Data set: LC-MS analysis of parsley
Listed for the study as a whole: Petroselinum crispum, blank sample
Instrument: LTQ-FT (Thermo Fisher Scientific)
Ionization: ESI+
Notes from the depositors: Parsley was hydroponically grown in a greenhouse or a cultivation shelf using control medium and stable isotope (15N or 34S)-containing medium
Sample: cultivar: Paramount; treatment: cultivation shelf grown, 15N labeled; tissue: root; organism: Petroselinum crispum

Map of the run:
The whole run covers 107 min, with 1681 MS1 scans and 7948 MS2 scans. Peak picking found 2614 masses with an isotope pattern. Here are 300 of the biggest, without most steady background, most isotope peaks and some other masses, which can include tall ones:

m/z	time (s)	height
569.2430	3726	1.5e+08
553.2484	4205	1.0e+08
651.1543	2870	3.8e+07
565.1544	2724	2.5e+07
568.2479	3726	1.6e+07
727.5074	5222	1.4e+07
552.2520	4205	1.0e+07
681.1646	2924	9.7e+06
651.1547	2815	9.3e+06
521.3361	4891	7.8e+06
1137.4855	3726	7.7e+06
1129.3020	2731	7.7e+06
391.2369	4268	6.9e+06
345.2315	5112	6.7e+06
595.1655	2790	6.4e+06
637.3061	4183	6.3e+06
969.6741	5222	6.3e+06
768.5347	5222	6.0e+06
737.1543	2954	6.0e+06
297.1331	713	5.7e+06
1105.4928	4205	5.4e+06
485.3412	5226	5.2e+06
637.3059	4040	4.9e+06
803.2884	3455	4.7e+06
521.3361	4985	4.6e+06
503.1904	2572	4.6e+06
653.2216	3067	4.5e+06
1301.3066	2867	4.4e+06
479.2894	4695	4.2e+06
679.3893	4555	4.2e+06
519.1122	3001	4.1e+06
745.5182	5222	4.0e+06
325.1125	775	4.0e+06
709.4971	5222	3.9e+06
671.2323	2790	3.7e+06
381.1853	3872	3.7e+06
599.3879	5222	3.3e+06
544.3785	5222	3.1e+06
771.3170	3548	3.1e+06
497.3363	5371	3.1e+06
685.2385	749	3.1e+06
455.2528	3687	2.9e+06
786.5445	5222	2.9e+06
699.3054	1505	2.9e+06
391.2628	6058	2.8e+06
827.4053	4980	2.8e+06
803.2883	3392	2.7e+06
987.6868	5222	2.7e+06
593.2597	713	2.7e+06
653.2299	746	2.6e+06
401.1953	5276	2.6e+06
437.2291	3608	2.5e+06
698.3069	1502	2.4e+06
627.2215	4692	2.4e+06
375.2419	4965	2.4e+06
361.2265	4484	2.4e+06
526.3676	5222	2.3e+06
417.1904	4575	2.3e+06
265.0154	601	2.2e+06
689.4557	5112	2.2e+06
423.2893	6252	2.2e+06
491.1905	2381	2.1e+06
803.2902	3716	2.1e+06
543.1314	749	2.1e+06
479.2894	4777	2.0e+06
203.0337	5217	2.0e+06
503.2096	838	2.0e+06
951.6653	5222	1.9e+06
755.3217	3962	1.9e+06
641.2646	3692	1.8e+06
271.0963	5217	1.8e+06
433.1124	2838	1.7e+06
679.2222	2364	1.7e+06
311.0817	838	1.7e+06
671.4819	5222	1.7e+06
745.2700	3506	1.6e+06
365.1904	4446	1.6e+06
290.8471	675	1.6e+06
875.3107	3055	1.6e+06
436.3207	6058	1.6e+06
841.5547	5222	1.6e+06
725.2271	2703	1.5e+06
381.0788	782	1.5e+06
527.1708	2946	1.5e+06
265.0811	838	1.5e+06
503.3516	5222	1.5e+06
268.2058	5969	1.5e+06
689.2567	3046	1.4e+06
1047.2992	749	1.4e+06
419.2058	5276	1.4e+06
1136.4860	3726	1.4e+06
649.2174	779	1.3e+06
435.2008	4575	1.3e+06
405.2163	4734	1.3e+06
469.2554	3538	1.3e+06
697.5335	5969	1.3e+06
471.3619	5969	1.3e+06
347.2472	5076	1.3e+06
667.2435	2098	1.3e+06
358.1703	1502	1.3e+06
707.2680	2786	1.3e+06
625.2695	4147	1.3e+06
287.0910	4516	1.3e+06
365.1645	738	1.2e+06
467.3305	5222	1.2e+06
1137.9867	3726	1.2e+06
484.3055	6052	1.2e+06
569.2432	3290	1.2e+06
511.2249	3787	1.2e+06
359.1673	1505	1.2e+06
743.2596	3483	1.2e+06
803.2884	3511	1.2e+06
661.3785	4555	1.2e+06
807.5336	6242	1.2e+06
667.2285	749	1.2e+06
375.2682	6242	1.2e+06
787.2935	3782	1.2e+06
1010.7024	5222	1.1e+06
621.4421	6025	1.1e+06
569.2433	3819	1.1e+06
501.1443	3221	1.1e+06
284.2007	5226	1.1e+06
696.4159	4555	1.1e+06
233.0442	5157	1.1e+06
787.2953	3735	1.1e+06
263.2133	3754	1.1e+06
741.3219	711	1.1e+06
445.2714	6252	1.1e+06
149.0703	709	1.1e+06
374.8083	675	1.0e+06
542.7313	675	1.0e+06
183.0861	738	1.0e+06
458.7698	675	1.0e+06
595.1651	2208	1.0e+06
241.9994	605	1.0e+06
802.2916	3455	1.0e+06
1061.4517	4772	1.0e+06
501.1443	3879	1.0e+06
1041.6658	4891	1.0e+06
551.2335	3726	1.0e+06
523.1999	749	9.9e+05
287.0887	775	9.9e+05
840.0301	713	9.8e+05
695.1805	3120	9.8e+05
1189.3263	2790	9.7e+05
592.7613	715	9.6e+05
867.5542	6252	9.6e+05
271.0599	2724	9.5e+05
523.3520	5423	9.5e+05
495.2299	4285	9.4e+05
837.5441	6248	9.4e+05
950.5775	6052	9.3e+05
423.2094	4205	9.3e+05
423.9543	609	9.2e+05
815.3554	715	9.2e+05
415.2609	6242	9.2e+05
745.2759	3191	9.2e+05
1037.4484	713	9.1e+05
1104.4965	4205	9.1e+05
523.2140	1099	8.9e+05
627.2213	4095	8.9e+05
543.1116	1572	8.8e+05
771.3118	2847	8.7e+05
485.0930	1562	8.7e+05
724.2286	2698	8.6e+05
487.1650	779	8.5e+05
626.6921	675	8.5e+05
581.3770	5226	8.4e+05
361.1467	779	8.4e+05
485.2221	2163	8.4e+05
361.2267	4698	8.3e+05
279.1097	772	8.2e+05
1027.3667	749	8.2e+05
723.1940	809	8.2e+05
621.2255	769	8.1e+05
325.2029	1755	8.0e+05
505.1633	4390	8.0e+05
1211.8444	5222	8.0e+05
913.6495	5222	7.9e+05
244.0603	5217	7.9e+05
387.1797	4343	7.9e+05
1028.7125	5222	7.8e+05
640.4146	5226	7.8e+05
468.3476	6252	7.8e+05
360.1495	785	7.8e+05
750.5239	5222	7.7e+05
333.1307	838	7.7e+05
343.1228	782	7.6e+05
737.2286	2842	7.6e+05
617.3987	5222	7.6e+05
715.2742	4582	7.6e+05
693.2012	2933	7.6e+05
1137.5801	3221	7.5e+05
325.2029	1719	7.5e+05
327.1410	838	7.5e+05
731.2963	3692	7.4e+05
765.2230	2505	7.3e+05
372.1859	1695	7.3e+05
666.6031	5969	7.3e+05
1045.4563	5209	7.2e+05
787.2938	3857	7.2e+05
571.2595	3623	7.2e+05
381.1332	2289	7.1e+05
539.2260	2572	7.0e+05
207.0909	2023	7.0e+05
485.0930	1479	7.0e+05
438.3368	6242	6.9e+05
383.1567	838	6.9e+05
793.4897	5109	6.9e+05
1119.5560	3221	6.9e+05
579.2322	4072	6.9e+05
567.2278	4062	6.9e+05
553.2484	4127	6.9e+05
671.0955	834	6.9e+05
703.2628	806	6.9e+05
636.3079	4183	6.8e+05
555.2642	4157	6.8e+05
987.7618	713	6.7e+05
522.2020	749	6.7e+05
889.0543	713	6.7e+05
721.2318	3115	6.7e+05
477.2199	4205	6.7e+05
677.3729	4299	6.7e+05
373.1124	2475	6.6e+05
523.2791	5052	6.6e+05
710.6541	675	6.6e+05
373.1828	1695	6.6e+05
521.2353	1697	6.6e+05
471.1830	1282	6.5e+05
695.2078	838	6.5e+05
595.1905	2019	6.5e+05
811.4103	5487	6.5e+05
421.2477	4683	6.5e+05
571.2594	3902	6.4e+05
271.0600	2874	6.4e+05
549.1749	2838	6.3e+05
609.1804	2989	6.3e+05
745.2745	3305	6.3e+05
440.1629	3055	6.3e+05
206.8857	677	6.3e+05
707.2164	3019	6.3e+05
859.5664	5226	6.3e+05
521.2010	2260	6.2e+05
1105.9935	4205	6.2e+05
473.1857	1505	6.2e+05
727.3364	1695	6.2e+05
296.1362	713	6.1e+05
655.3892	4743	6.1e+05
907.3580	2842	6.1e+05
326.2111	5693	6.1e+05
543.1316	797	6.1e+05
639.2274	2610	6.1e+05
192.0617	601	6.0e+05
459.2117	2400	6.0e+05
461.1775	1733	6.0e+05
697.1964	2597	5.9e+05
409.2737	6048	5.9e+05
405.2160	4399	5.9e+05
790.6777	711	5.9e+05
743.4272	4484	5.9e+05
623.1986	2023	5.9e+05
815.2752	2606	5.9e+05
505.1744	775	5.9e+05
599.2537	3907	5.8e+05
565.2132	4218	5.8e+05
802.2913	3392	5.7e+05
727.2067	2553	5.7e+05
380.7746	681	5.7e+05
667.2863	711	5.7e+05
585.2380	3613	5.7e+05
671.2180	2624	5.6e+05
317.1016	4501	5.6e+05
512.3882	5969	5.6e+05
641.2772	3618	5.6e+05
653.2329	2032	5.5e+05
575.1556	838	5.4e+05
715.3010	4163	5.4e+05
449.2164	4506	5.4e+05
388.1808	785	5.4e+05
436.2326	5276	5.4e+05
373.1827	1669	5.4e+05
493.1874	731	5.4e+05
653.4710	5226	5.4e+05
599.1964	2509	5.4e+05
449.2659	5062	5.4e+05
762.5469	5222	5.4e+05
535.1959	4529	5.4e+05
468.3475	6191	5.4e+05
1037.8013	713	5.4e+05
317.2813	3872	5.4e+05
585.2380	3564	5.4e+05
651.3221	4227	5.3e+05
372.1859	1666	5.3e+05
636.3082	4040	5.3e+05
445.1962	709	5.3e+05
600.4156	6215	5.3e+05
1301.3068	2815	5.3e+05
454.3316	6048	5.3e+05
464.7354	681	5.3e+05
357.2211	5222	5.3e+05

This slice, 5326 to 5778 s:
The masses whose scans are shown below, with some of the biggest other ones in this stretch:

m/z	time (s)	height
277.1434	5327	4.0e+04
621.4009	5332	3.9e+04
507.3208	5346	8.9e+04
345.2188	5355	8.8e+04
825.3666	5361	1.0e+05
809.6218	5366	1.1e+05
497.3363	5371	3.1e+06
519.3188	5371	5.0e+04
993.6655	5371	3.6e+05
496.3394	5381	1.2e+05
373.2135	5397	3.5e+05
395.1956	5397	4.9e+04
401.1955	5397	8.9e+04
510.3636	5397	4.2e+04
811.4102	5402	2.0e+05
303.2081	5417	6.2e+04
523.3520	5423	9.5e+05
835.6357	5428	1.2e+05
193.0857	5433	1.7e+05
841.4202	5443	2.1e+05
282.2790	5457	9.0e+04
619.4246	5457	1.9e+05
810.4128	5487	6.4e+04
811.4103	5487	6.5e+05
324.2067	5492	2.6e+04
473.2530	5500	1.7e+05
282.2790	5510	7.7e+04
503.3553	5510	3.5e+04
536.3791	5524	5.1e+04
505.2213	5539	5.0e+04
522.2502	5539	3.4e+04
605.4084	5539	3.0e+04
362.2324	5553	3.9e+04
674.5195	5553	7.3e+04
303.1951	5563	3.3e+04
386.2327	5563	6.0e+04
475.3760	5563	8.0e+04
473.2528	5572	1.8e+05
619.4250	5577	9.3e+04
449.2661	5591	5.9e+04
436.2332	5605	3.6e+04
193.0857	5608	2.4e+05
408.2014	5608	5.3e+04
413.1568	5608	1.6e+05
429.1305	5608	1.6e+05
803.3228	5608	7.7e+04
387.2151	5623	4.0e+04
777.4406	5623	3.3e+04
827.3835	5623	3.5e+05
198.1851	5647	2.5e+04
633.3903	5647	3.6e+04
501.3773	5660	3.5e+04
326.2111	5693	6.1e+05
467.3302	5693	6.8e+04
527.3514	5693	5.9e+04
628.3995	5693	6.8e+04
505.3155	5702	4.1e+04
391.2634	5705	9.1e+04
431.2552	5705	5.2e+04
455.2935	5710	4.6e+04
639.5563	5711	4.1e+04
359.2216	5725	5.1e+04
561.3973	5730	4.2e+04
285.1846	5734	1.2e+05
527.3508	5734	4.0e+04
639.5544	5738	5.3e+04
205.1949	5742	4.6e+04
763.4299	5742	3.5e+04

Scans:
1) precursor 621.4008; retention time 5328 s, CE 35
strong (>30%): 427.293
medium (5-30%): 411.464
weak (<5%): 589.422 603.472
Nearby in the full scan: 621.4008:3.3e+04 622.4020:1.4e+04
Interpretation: Formula candidates: C30H64NaO7P2+ 0.09.

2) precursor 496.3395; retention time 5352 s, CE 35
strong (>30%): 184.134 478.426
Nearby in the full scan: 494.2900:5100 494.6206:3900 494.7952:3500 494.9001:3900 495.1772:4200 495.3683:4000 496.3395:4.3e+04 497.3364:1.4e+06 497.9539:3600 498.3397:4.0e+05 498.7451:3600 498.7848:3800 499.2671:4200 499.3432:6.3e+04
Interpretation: Tentative composition C24H51NO7P+. A better scan would help confirm this. Much of the strong signal is not assigned to this ion.

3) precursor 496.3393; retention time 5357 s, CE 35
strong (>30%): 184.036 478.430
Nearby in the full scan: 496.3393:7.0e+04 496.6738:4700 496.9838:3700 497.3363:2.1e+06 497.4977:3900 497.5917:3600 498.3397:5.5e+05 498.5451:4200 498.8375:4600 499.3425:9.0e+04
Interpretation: Tentative composition C24H51NO7P+. A better scan would help confirm this. Much of the strong signal is not assigned to this ion.

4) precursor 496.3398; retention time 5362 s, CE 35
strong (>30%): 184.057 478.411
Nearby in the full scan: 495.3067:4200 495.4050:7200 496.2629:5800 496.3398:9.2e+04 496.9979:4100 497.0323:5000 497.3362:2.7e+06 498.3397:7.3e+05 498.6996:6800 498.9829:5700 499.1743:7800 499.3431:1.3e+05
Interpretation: Tentative composition C24H51NO7P+. Much of the strong signal is not assigned to this ion.

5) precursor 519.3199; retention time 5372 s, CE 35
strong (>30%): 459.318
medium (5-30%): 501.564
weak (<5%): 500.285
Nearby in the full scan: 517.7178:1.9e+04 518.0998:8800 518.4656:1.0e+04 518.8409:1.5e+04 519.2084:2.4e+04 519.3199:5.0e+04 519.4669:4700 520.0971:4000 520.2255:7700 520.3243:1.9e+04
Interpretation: Formula candidates: C30H44N2NaO4+ 0.08.

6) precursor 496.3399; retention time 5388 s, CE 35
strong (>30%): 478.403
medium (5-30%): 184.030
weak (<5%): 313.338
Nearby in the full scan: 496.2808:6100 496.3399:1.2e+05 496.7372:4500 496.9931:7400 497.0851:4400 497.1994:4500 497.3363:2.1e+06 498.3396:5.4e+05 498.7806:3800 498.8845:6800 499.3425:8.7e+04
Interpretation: Tentative composition C24H51NO7P+. A better scan would help confirm this. Much of the strong signal is not assigned to this ion.

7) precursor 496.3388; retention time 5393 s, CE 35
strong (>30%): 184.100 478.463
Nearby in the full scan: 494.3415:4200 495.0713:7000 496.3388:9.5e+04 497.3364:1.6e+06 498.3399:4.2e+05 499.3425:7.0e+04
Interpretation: Tentative composition C24H51NO7P+. A better scan would help confirm this. Much of the strong signal is not assigned to this ion.

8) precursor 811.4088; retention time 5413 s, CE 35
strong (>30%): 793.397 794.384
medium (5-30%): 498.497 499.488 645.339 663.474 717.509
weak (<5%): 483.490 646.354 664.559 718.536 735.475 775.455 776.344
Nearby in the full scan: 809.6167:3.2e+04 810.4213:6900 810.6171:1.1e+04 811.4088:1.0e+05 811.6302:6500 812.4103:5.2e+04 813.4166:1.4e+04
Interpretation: Mass differences fit NH3 to 794.384, H2O to 793.397.

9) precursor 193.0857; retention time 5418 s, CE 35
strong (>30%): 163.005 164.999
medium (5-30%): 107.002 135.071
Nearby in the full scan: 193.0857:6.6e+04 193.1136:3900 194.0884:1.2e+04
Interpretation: Tentative composition C11H13O3+. The call may need more than this one scan. Much of the strong signal is not assigned to this ion.

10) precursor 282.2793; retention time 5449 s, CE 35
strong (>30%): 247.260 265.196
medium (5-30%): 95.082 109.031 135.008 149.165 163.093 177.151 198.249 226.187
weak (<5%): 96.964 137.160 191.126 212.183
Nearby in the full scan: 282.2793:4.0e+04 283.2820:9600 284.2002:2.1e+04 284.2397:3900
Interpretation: Tentative composition C18H36NO+. A better scan would help confirm this. Much of the strong signal is not assigned to this ion.

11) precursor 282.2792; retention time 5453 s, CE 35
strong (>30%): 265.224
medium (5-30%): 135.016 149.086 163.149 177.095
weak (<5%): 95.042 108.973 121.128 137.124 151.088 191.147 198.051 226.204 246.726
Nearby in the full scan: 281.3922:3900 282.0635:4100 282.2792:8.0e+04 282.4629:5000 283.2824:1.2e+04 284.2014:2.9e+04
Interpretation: Tentative composition C18H36NO+. A better scan would help confirm this. Much of the strong signal is not assigned to this ion.

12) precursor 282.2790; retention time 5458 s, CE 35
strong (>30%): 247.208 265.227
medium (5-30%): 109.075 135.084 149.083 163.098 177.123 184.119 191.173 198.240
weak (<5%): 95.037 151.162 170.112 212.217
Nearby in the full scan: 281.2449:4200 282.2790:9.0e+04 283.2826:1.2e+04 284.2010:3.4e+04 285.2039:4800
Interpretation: Tentative composition C18H36NO+. A better scan would help confirm this. Much of the strong signal is not assigned to this ion.

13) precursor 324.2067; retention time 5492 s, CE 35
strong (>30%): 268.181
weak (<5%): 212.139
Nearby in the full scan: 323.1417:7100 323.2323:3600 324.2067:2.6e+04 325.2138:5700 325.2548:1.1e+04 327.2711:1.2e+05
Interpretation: Tentative composition C20H26N3O+.
Peak formulas, by exact mass:
268.181 C17H22N3+ (C3H4O lost)

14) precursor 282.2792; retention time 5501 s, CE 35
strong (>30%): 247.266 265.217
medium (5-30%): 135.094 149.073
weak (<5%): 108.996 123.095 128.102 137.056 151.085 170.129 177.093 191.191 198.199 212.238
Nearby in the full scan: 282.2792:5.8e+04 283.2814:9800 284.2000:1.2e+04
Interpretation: Tentative composition C18H36NO+. Much of the strong signal is not assigned to this ion.

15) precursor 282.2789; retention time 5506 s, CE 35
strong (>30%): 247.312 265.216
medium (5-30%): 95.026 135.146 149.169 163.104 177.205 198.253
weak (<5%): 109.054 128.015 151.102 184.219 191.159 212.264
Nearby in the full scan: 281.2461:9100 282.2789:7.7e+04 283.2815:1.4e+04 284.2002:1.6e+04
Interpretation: Tentative composition C18H36NO+. Much of the strong signal is not assigned to this ion.

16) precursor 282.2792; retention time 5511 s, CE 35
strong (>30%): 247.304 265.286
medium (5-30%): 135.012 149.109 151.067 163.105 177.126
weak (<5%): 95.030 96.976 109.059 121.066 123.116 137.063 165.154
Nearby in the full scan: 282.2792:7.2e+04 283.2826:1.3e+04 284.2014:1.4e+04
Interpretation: Tentative composition C18H36NO+. Much of the strong signal is not assigned to this ion.

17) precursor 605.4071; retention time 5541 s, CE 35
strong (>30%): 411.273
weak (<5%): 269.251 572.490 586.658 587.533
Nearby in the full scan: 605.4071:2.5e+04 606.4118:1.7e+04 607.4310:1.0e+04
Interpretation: Formula candidates: C35H57O8+ 0.12; C32H61O8S+ 0.08.

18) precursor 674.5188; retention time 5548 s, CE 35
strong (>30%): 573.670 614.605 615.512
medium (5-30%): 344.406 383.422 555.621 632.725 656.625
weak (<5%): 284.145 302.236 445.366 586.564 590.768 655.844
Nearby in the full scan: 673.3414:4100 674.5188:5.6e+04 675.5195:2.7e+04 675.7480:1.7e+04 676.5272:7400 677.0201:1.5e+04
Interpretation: Reads as inorganic or metal-containing ion.

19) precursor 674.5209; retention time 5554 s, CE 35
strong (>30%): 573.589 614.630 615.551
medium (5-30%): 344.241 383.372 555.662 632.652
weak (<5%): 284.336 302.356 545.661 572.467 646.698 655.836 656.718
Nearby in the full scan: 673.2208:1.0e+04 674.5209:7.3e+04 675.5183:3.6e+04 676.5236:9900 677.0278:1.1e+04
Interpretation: Reads as inorganic or metal-containing ion.

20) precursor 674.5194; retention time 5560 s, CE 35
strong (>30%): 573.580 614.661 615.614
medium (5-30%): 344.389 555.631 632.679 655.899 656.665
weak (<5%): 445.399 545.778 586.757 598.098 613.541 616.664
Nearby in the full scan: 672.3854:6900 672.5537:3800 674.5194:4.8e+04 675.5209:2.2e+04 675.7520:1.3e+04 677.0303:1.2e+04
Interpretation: Reads as inorganic or metal-containing ion.

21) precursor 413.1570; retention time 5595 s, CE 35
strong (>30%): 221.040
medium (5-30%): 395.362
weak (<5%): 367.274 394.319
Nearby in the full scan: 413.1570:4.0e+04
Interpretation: Formula candidates: C21H26NaO7+ 0.30.

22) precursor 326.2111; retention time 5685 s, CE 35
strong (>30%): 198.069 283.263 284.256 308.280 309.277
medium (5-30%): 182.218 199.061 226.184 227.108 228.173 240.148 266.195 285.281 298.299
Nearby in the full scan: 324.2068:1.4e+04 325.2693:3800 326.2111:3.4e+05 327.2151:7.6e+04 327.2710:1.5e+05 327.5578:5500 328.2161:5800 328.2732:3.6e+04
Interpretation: Tentative composition C21H28NO2+. Much of the strong signal is not assigned to this ion.

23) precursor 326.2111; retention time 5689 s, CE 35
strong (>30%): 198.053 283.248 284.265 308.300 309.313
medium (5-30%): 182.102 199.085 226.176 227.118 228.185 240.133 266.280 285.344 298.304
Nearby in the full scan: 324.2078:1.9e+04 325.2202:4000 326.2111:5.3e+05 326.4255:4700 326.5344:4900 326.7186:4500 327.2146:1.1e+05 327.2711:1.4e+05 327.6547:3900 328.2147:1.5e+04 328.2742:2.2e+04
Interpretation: Tentative composition C21H28NO2+. Much of the strong signal is not assigned to this ion.

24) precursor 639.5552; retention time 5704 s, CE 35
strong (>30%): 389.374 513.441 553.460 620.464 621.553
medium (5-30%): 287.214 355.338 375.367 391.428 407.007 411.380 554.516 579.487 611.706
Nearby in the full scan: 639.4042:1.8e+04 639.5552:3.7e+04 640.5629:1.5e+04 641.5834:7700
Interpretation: Tentative composition C39H75O6+. A better scan would help confirm this. Much of the strong signal is not assigned to this ion.

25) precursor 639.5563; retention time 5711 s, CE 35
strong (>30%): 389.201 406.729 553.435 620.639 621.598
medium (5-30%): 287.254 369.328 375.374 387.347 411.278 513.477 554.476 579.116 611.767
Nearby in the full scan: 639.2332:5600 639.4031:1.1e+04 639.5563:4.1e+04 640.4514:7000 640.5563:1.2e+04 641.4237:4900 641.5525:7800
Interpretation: Tentative composition C39H75O6+. A better scan would help confirm this. Much of the strong signal is not assigned to this ion.

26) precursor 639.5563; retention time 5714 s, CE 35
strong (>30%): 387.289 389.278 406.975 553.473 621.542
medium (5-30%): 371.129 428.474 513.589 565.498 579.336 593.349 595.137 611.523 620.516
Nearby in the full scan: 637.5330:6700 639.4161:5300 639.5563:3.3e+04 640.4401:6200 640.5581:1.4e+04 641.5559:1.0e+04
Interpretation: Tentative composition C39H75O6+. Much of the strong signal is not assigned to this ion.

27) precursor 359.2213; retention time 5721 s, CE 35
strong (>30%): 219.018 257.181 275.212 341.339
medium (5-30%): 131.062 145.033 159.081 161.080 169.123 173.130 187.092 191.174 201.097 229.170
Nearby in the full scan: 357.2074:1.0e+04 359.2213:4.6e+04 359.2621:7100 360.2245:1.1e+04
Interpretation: Tentative composition C22H31O4+. Much of the strong signal is not assigned to this ion.

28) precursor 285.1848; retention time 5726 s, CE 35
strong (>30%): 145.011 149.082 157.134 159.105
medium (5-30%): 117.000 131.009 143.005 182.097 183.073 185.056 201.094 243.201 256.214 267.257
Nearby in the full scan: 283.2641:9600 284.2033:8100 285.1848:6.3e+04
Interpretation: No confident match or formula.

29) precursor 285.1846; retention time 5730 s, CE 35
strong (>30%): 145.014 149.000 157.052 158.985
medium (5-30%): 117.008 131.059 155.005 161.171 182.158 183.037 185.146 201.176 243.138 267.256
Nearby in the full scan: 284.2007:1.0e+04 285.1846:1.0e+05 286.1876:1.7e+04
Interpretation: Tentative composition C19H25O2+. A better scan would help confirm this. Much of the strong signal is not assigned to this ion.

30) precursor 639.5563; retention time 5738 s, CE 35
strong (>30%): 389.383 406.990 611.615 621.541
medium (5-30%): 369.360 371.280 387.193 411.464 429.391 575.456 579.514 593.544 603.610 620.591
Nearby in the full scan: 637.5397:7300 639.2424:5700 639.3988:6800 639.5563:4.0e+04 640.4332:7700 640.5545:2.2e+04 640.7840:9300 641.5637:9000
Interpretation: Tentative composition C39H75O6+.

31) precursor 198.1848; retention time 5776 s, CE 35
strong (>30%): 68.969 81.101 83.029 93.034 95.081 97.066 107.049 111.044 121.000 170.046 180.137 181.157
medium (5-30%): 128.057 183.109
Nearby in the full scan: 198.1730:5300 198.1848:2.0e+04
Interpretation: Tentative composition C12H24NO+. Much of the strong signal is not assigned to this ion.

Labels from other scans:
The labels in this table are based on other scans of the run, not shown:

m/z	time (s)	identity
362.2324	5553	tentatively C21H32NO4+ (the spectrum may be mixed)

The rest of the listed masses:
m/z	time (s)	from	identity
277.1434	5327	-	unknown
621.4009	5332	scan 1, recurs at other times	unknown (perhaps background, or a peak's tail)
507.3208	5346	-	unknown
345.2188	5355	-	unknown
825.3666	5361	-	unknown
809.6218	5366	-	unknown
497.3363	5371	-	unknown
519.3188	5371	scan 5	unknown
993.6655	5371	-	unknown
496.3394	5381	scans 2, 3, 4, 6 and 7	tentatively C24H51NO7P+ (the spectrum may be mixed)
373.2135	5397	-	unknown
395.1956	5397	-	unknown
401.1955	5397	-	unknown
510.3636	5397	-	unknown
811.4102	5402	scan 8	unknown
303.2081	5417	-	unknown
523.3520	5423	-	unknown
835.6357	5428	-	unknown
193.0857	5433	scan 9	tentatively C11H13O3+ (the spectrum may be mixed)
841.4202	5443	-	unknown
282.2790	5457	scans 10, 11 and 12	tentatively C18H36NO+ (the spectrum may be mixed)
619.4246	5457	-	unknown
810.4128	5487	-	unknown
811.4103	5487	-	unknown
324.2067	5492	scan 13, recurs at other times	tentatively C20H26N3O+ (perhaps background, or a peak's tail)
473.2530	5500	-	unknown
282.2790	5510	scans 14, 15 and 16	tentatively C18H36NO+ (the spectrum may be mixed)
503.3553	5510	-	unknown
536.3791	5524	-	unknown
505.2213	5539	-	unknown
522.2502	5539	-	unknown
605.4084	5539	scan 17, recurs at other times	unknown (perhaps background, or a peak's tail)
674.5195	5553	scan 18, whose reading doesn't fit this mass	unknown
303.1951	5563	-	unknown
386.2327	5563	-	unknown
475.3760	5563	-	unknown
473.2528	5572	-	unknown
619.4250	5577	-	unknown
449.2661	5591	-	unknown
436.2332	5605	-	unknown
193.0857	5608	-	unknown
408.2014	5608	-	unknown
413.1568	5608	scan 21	unknown
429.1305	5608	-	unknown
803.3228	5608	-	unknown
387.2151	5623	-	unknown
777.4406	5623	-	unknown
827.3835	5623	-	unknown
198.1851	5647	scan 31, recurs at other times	tentatively C12H24NO+ (the spectrum may be mixed) (perhaps background, or a peak's tail)
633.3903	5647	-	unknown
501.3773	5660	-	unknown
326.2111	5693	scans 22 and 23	tentatively C21H28NO2+ (the spectrum may be mixed)
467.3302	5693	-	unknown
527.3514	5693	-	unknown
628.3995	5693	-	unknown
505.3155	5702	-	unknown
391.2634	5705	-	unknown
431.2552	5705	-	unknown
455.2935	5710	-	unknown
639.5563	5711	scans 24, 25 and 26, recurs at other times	tentatively C39H75O6+ (the spectrum may be mixed) (perhaps background, or a peak's tail)
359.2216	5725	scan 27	tentatively C22H31O4+ (the spectrum may be mixed)
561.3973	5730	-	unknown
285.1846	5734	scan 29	tentatively C19H25O2+ (the spectrum may be mixed)
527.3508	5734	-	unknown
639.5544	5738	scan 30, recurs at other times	tentatively C39H75O6+ (perhaps background, or a peak's tail)
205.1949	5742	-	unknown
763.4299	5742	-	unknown